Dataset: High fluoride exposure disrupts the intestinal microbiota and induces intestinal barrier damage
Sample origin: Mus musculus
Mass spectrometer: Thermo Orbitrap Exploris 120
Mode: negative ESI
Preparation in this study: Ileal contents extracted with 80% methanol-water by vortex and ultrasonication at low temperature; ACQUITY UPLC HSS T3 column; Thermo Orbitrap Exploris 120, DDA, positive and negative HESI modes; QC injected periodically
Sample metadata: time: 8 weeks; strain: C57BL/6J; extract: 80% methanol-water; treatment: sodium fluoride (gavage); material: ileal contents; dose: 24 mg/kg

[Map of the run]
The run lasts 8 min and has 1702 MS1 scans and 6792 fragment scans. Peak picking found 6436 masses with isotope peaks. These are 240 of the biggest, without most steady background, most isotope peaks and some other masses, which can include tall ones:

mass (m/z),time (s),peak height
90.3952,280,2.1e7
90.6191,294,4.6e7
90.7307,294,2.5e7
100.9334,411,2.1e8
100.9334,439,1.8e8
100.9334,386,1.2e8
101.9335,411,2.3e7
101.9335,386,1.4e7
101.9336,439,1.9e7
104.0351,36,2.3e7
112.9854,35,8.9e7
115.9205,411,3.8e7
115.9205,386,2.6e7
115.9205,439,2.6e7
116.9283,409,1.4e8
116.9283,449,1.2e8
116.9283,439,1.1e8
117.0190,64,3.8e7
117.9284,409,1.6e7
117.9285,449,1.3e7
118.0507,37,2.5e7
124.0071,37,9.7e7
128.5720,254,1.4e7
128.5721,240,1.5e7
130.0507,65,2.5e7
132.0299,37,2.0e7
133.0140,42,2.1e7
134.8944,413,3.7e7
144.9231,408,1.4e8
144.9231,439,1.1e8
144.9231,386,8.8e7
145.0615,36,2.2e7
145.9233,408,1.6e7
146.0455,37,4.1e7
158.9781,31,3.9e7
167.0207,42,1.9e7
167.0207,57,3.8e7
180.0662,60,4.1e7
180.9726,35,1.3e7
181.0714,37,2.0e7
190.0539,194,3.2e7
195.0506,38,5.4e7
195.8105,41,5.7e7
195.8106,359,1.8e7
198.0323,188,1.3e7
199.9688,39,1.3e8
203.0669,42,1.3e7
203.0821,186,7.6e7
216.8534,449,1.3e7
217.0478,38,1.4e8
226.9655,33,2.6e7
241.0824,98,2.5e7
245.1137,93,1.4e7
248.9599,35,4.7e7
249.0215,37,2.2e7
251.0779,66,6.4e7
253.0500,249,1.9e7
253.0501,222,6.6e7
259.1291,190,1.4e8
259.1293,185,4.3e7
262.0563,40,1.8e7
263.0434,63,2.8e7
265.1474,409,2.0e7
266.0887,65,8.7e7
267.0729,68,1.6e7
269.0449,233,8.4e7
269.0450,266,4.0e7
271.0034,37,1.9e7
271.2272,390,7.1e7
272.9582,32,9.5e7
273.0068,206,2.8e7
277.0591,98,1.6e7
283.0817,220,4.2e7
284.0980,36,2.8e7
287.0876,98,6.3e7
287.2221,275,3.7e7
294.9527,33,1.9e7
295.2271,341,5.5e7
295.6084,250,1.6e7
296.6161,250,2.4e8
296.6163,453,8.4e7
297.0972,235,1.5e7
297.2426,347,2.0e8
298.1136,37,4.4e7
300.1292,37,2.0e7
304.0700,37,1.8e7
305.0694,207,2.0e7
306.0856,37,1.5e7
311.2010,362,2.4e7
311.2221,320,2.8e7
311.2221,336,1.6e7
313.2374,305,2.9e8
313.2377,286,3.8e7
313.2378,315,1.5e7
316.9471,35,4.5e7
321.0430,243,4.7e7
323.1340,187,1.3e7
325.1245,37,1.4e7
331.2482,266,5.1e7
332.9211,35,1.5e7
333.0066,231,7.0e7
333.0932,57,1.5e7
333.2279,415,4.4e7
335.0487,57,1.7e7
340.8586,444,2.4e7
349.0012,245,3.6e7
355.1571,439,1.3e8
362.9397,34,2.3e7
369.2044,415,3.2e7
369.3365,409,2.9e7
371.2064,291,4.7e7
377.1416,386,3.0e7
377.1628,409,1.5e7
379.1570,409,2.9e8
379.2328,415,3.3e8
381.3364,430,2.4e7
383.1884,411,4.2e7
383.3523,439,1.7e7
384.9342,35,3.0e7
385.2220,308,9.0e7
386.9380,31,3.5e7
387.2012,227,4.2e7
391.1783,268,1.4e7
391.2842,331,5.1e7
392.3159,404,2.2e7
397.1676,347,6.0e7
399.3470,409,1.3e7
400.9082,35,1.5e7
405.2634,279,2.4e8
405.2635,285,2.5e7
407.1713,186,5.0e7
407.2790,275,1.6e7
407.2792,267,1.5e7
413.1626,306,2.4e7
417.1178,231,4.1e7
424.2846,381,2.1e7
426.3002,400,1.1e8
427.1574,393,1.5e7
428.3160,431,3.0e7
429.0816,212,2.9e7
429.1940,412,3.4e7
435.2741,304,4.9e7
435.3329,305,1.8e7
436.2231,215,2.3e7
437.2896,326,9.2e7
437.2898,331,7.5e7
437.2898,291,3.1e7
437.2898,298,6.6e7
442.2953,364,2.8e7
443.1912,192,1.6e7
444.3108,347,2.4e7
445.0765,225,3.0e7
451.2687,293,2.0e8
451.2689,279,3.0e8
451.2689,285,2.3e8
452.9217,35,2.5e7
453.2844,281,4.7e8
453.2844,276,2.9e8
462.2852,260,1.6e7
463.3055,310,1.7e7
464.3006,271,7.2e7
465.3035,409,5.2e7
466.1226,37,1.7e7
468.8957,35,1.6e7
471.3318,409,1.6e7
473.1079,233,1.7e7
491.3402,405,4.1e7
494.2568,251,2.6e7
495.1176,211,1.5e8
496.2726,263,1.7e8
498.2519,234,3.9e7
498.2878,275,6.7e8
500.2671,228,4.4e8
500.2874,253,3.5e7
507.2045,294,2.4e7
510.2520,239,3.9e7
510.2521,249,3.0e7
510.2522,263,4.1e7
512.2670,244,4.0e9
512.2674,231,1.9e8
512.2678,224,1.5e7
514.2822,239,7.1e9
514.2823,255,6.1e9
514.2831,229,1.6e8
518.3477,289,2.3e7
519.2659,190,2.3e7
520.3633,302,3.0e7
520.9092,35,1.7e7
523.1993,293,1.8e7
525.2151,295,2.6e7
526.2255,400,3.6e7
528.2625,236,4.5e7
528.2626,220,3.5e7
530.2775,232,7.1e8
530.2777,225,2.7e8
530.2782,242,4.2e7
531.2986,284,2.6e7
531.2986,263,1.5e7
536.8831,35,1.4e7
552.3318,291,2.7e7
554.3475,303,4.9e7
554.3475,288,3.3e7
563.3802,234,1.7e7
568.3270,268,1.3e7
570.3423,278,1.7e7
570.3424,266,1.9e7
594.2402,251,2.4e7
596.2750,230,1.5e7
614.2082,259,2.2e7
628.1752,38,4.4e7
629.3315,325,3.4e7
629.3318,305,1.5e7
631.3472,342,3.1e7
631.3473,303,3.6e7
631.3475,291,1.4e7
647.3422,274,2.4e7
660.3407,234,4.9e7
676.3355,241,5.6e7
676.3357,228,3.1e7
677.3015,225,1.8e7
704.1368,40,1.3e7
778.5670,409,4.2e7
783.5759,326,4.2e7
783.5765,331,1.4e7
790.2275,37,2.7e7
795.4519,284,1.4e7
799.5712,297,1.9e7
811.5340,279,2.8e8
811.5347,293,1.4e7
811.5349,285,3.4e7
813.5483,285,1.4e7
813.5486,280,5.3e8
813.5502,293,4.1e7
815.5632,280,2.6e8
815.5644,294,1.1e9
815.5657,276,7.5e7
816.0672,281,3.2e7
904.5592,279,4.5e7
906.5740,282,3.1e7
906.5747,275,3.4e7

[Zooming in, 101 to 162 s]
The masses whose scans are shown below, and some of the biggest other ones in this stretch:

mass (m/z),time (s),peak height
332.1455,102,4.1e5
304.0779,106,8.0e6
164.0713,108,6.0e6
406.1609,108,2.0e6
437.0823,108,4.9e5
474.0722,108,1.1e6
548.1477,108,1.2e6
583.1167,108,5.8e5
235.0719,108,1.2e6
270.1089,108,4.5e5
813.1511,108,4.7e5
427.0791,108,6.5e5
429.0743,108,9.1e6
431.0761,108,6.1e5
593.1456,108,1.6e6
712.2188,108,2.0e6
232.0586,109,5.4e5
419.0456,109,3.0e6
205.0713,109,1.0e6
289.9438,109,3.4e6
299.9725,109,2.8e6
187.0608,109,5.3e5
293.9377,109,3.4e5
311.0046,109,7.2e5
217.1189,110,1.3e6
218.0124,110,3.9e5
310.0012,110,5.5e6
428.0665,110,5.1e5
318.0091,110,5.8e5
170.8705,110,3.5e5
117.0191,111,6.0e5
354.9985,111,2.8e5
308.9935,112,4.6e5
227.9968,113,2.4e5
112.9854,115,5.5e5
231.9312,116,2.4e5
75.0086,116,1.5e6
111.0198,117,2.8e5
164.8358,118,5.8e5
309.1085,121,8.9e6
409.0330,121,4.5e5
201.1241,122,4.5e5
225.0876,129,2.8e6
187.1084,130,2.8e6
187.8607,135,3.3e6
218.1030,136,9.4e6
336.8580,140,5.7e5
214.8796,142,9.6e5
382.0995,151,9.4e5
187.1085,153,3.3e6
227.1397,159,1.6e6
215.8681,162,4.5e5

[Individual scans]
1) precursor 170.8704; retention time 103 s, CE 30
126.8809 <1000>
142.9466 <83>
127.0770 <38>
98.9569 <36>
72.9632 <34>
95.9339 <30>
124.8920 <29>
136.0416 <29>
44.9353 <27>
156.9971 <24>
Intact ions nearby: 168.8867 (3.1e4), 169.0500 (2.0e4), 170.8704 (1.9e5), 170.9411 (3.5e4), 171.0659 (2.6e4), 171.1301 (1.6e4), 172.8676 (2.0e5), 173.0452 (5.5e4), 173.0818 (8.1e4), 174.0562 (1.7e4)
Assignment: Likely inorganic or metal-containing ion.

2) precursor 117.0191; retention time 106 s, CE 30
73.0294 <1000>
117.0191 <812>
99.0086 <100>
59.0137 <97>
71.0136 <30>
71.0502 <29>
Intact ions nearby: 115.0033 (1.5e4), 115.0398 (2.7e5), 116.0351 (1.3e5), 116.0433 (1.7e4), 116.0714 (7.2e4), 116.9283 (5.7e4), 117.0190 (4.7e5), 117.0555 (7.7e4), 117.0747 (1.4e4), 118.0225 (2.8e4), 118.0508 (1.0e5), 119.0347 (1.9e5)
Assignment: Ion formula C4H5O4-; adduct and structure open.
Fragment ions: m/z 59.0137 C2H3O2- (C2H2O2 lost) | m/z 73.0294 C3H5O2- (CO2 lost) | m/z 99.0086 C4H3O3- (H2O lost) | m/z 117.0191 C4H5O4- precursor

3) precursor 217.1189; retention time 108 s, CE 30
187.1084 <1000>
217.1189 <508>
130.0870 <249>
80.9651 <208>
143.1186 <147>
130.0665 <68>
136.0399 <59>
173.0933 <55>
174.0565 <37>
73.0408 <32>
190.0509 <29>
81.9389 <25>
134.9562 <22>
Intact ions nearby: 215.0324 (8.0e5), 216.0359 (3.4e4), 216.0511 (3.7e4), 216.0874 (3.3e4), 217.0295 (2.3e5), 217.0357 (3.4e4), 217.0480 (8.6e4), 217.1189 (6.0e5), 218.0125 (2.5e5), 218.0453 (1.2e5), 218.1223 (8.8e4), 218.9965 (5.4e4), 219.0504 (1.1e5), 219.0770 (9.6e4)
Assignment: [M-H]- of C9H18N2O4; a weak lead is Serylleucine, CC(C)CC(NC(=O)C(N)CO)C(=O)O or something close to it. Class: Carboxylic acids and derivatives.
Fragment ions: m/z 130.0870 C6H12NO2- (C3H5NO2 lost) | m/z 136.0399 C7H6NO2- | m/z 143.1186 C7H15N2O- (C2H2O3 lost) | m/z 173.0933 C7H13N2O3- (C2H4O lost) | m/z 187.1084 C8H15N2O3- (CH2O lost) | m/z 217.1189 C9H17N2O4- precursor
Candidates for C9H18N2O4 [M-H]-, with the chance of each: Serylleucine, CC(C)CC(NC(=O)C(N)CO)C(=O)O 0.38 | Ser-Ile, CCC(C)C(NC(=O)C(N)CO)C(=O)O 0.12 | something else 0.50

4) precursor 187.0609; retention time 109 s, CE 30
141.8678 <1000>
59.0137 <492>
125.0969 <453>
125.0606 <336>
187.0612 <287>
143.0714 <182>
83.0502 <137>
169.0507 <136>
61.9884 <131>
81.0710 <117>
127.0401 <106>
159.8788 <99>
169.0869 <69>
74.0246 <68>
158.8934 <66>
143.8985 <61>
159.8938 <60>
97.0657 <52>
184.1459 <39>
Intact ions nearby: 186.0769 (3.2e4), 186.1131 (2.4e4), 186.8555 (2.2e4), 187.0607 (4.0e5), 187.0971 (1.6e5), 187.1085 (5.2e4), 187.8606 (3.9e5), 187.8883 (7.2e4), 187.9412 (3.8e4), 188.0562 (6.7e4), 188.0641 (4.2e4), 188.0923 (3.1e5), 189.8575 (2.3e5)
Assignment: Ion formula C8H11O5-; adduct and structure open. The spectrum may be mixed.

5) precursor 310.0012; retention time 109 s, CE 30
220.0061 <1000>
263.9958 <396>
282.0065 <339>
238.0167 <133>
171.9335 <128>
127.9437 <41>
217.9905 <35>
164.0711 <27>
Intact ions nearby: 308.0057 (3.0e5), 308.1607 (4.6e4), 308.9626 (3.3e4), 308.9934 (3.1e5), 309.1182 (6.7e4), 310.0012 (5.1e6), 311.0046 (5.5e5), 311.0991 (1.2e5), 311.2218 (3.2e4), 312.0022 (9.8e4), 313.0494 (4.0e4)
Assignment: Losses from the precursor: CO to 282.0065, CH2O2 to 263.9958. Formula: undetermined. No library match.

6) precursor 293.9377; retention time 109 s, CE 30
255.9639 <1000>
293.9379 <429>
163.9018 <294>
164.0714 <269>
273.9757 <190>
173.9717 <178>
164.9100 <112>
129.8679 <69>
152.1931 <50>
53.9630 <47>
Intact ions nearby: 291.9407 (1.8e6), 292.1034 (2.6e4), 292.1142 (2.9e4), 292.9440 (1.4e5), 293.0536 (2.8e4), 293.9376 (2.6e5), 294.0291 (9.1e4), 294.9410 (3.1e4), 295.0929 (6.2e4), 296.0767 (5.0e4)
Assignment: Likely inorganic or metal-containing ion.

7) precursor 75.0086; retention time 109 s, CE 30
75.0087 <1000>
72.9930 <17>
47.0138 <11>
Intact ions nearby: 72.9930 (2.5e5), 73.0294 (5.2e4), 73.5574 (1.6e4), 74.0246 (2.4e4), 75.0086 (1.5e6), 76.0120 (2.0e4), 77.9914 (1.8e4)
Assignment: Ion formula C2H3O3-; adduct and structure open. May be an in-source fragment.

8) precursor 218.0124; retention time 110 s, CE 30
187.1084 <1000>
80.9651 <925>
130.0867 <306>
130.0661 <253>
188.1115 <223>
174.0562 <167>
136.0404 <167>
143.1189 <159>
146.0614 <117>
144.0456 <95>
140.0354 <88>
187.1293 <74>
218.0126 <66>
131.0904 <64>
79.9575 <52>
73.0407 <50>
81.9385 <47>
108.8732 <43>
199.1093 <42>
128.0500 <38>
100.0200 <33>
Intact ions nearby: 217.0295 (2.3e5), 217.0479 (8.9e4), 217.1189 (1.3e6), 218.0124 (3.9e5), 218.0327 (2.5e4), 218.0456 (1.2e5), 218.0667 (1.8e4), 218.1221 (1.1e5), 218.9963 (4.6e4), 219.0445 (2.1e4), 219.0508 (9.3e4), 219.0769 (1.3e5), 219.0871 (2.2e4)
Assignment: Ion formula C7H8NO5S-; adduct and structure open. This scan alone may not settle the call. Some main peaks are unassigned, so the spectrum may be mixed.

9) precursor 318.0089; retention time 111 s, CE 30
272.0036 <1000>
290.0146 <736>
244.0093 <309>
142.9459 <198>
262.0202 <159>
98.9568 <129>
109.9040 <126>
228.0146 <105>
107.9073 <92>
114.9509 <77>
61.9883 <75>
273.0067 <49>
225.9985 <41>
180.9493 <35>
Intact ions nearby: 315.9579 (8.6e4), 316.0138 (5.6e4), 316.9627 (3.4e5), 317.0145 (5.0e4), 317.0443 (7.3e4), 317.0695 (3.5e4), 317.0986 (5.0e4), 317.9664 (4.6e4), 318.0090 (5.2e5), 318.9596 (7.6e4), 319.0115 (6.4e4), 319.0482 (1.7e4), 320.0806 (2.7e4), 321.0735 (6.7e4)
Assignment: Losses from the precursor: CO to 290.0146, CH2O2 to 272.0036, C2H2O3 to 244.0093. Formula candidates: C10H8NO11- 0.72. If C10H8NO11-: fragments: 290.0146 C9H8NO10-, 272.0036 C9H6NO9-, 262.0202 C8H8NO9-, 244.0093 C8H6NO8-, 228.0146 C8H6NO7-. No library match.

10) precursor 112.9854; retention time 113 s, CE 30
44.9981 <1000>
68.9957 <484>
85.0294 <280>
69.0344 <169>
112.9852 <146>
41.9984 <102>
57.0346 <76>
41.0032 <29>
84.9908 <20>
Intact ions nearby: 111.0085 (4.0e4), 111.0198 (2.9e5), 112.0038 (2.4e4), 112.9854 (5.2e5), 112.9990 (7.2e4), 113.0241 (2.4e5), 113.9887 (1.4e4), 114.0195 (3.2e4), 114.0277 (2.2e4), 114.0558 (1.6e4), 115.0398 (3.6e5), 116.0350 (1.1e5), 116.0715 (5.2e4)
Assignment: Ion C2F3O2-, likely [M-H]- of C2HF3O2; structure open. Some main peaks are unassigned, so the spectrum may be mixed.

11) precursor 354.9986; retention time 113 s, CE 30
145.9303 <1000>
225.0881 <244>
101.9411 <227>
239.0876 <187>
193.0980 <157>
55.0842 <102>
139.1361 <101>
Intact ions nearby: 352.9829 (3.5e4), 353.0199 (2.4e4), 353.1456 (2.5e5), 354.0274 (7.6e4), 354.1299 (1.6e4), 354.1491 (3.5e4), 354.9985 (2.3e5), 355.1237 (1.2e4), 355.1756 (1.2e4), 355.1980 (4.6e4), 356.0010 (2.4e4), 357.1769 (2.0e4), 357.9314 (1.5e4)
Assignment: Likely inorganic or metal-containing ion.

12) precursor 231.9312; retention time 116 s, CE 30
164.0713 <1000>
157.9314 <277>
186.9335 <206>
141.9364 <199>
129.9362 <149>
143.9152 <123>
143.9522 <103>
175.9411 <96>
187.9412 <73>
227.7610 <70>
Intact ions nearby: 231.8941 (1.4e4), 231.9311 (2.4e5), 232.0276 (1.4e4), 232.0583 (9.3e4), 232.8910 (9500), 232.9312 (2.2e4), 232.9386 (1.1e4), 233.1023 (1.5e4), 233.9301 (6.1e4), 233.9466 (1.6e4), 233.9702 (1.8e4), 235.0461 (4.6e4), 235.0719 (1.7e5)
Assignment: Likely inorganic or metal-containing ion.

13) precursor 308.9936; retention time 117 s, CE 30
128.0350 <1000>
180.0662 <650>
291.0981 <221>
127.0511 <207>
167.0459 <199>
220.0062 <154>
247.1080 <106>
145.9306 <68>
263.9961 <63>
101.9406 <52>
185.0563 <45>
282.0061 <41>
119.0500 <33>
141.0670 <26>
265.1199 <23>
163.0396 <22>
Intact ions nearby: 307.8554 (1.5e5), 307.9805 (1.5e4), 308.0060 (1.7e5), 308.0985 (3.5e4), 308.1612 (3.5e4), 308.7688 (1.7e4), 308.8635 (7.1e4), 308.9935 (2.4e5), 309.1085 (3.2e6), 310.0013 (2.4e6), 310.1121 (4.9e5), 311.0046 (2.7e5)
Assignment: Formula: undetermined. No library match. The spectrum may be mixed.

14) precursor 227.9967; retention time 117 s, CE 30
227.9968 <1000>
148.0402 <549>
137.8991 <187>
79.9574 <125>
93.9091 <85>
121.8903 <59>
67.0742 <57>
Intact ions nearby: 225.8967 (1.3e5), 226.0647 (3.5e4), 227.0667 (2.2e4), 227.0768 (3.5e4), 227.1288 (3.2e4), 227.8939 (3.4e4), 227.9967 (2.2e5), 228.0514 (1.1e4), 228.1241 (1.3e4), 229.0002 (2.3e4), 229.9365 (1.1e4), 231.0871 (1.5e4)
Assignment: Ion C8H6NO5S-, likely [M-H]- of C8H7NO5S; structure open. This scan alone may not settle the call.
Fragment ions: m/z 148.0402 C8H6NO2- (SO3 lost) | m/z 227.9968 C8H6NO5S- precursor

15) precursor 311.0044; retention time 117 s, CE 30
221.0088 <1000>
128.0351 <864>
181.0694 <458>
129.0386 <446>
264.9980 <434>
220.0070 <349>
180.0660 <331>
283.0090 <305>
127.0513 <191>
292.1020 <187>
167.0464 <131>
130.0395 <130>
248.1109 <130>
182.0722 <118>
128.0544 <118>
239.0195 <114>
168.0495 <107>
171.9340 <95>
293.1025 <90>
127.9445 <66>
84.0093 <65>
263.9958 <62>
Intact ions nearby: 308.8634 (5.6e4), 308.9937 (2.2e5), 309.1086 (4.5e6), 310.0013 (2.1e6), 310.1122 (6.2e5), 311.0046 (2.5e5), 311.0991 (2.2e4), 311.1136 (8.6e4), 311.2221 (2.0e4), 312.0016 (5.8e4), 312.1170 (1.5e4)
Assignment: Losses from the precursor: CO to 283.0090, CH2O2 to 264.9980. Formula: undetermined. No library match.

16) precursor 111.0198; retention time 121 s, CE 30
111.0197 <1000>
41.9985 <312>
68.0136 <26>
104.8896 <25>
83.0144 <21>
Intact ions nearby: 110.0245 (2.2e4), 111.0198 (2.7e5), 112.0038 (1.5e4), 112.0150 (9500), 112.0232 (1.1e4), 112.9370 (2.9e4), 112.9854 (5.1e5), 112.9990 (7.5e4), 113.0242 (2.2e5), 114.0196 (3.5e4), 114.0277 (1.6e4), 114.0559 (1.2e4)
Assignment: [M-H]- of C4H4N2O2; a weak lead is Uracil, O=c1cc[nH]c(=O)[nH]1 or something close to it.
Fragment ions: m/z 41.9985 CNO- (C3H3NO lost) | m/z 68.0136 C3H2NO- (HNCO lost) | m/z 111.0197 C4H3N2O2- precursor
Candidates for C4H4N2O2 [M-H]-, with the chance of each: Uracil, O=c1cc[nH]c(=O)[nH]1 0.48 | something else 0.52

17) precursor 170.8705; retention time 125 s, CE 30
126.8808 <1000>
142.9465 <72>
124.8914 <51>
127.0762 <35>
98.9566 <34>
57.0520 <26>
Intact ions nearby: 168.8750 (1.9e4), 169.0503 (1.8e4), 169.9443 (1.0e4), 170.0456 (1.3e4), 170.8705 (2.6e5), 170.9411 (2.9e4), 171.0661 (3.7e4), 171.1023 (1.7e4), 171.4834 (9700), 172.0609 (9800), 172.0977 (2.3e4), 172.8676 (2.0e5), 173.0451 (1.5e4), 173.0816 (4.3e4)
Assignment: Likely inorganic or metal-containing ion.

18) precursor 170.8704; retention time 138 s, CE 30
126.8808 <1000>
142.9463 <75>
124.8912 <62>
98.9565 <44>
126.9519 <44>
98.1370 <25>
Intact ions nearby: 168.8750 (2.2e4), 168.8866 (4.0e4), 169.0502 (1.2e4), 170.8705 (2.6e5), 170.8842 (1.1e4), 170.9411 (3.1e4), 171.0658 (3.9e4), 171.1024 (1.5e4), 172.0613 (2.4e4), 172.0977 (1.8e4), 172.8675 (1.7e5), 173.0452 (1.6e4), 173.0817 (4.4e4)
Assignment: Likely inorganic or metal-containing ion.

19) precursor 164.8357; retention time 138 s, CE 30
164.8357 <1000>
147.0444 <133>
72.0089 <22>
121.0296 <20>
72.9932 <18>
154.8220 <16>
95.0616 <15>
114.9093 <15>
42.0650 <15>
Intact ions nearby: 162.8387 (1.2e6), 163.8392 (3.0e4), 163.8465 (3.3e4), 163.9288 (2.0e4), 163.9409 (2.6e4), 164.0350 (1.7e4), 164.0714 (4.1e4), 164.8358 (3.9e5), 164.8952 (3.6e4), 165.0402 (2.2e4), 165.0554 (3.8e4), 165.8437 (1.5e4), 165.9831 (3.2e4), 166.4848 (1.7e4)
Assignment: Formula: undetermined. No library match.

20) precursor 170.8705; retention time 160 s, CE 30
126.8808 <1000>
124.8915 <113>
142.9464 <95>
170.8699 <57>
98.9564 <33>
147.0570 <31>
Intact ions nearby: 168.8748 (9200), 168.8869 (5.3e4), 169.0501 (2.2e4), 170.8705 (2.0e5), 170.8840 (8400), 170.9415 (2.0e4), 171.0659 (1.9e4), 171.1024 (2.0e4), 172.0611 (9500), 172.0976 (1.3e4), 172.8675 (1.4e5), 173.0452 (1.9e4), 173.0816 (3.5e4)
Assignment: Likely inorganic or metal-containing ion.

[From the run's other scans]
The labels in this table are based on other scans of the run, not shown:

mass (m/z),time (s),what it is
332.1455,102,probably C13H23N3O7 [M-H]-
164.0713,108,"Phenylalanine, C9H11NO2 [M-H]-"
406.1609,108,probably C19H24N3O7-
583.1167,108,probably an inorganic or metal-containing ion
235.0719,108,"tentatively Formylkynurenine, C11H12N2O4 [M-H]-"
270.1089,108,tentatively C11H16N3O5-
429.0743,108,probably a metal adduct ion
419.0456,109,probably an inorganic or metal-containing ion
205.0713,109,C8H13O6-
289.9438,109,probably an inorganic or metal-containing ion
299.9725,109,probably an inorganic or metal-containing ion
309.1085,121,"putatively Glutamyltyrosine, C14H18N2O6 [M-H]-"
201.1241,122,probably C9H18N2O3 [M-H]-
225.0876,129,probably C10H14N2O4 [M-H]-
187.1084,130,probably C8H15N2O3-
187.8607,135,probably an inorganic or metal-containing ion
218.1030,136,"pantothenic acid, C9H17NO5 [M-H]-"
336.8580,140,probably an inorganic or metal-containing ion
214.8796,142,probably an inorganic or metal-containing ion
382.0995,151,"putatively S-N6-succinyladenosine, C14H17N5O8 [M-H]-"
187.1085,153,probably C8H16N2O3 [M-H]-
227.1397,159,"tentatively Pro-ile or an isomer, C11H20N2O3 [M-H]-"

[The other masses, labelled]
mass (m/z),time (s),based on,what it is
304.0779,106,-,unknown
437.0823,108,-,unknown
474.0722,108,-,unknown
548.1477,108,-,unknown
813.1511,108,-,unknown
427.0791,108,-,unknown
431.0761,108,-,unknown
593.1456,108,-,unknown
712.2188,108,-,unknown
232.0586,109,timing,probably [M-H+HCOONa]- of the molecule that gives 164.0713 (Phenylalanine)
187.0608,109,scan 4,probably C8H11O5- (the spectrum may be mixed)
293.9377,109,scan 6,probably an inorganic or metal-containing ion
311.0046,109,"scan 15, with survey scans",probably an isotope peak of 310.0012
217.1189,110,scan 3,"tentatively Serylleucine or an isomer, C9H18N2O4 [M-H]-"
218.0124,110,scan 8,probably C7H8NO5S- (the spectrum may be mixed)
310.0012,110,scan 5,unknown
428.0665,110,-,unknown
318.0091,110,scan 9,unknown
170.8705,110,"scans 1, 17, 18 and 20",probably an inorganic or metal-containing ion
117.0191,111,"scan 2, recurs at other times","C4H5O4- (perhaps background, or a peak's tail)"
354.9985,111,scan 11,probably an inorganic or metal-containing ion
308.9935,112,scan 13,unknown
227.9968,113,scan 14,probably C8H7NO5S [M-H]-
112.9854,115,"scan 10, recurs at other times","probably C2HF3O2 [M-H]- (the spectrum may be mixed) (perhaps background, or a peak's tail)"
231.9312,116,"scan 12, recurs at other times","probably an inorganic or metal-containing ion (perhaps background, or a peak's tail)"
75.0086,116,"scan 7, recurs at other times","probably C2H3O3- (perhaps background, or a peak's tail)"
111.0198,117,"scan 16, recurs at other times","tentatively Uracil or an isomer, C4H4N2O2 [M-H]- (perhaps background, or a peak's tail)"
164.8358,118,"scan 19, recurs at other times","unknown (perhaps background, or a peak's tail)"
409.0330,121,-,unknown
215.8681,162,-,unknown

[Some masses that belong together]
- At 108 s, 2 masses probably come from one molecule, Phenylalanine (C9H11NO2): 164.0713 [M-H]- and 232.0586 [M-H+HCOONa]-.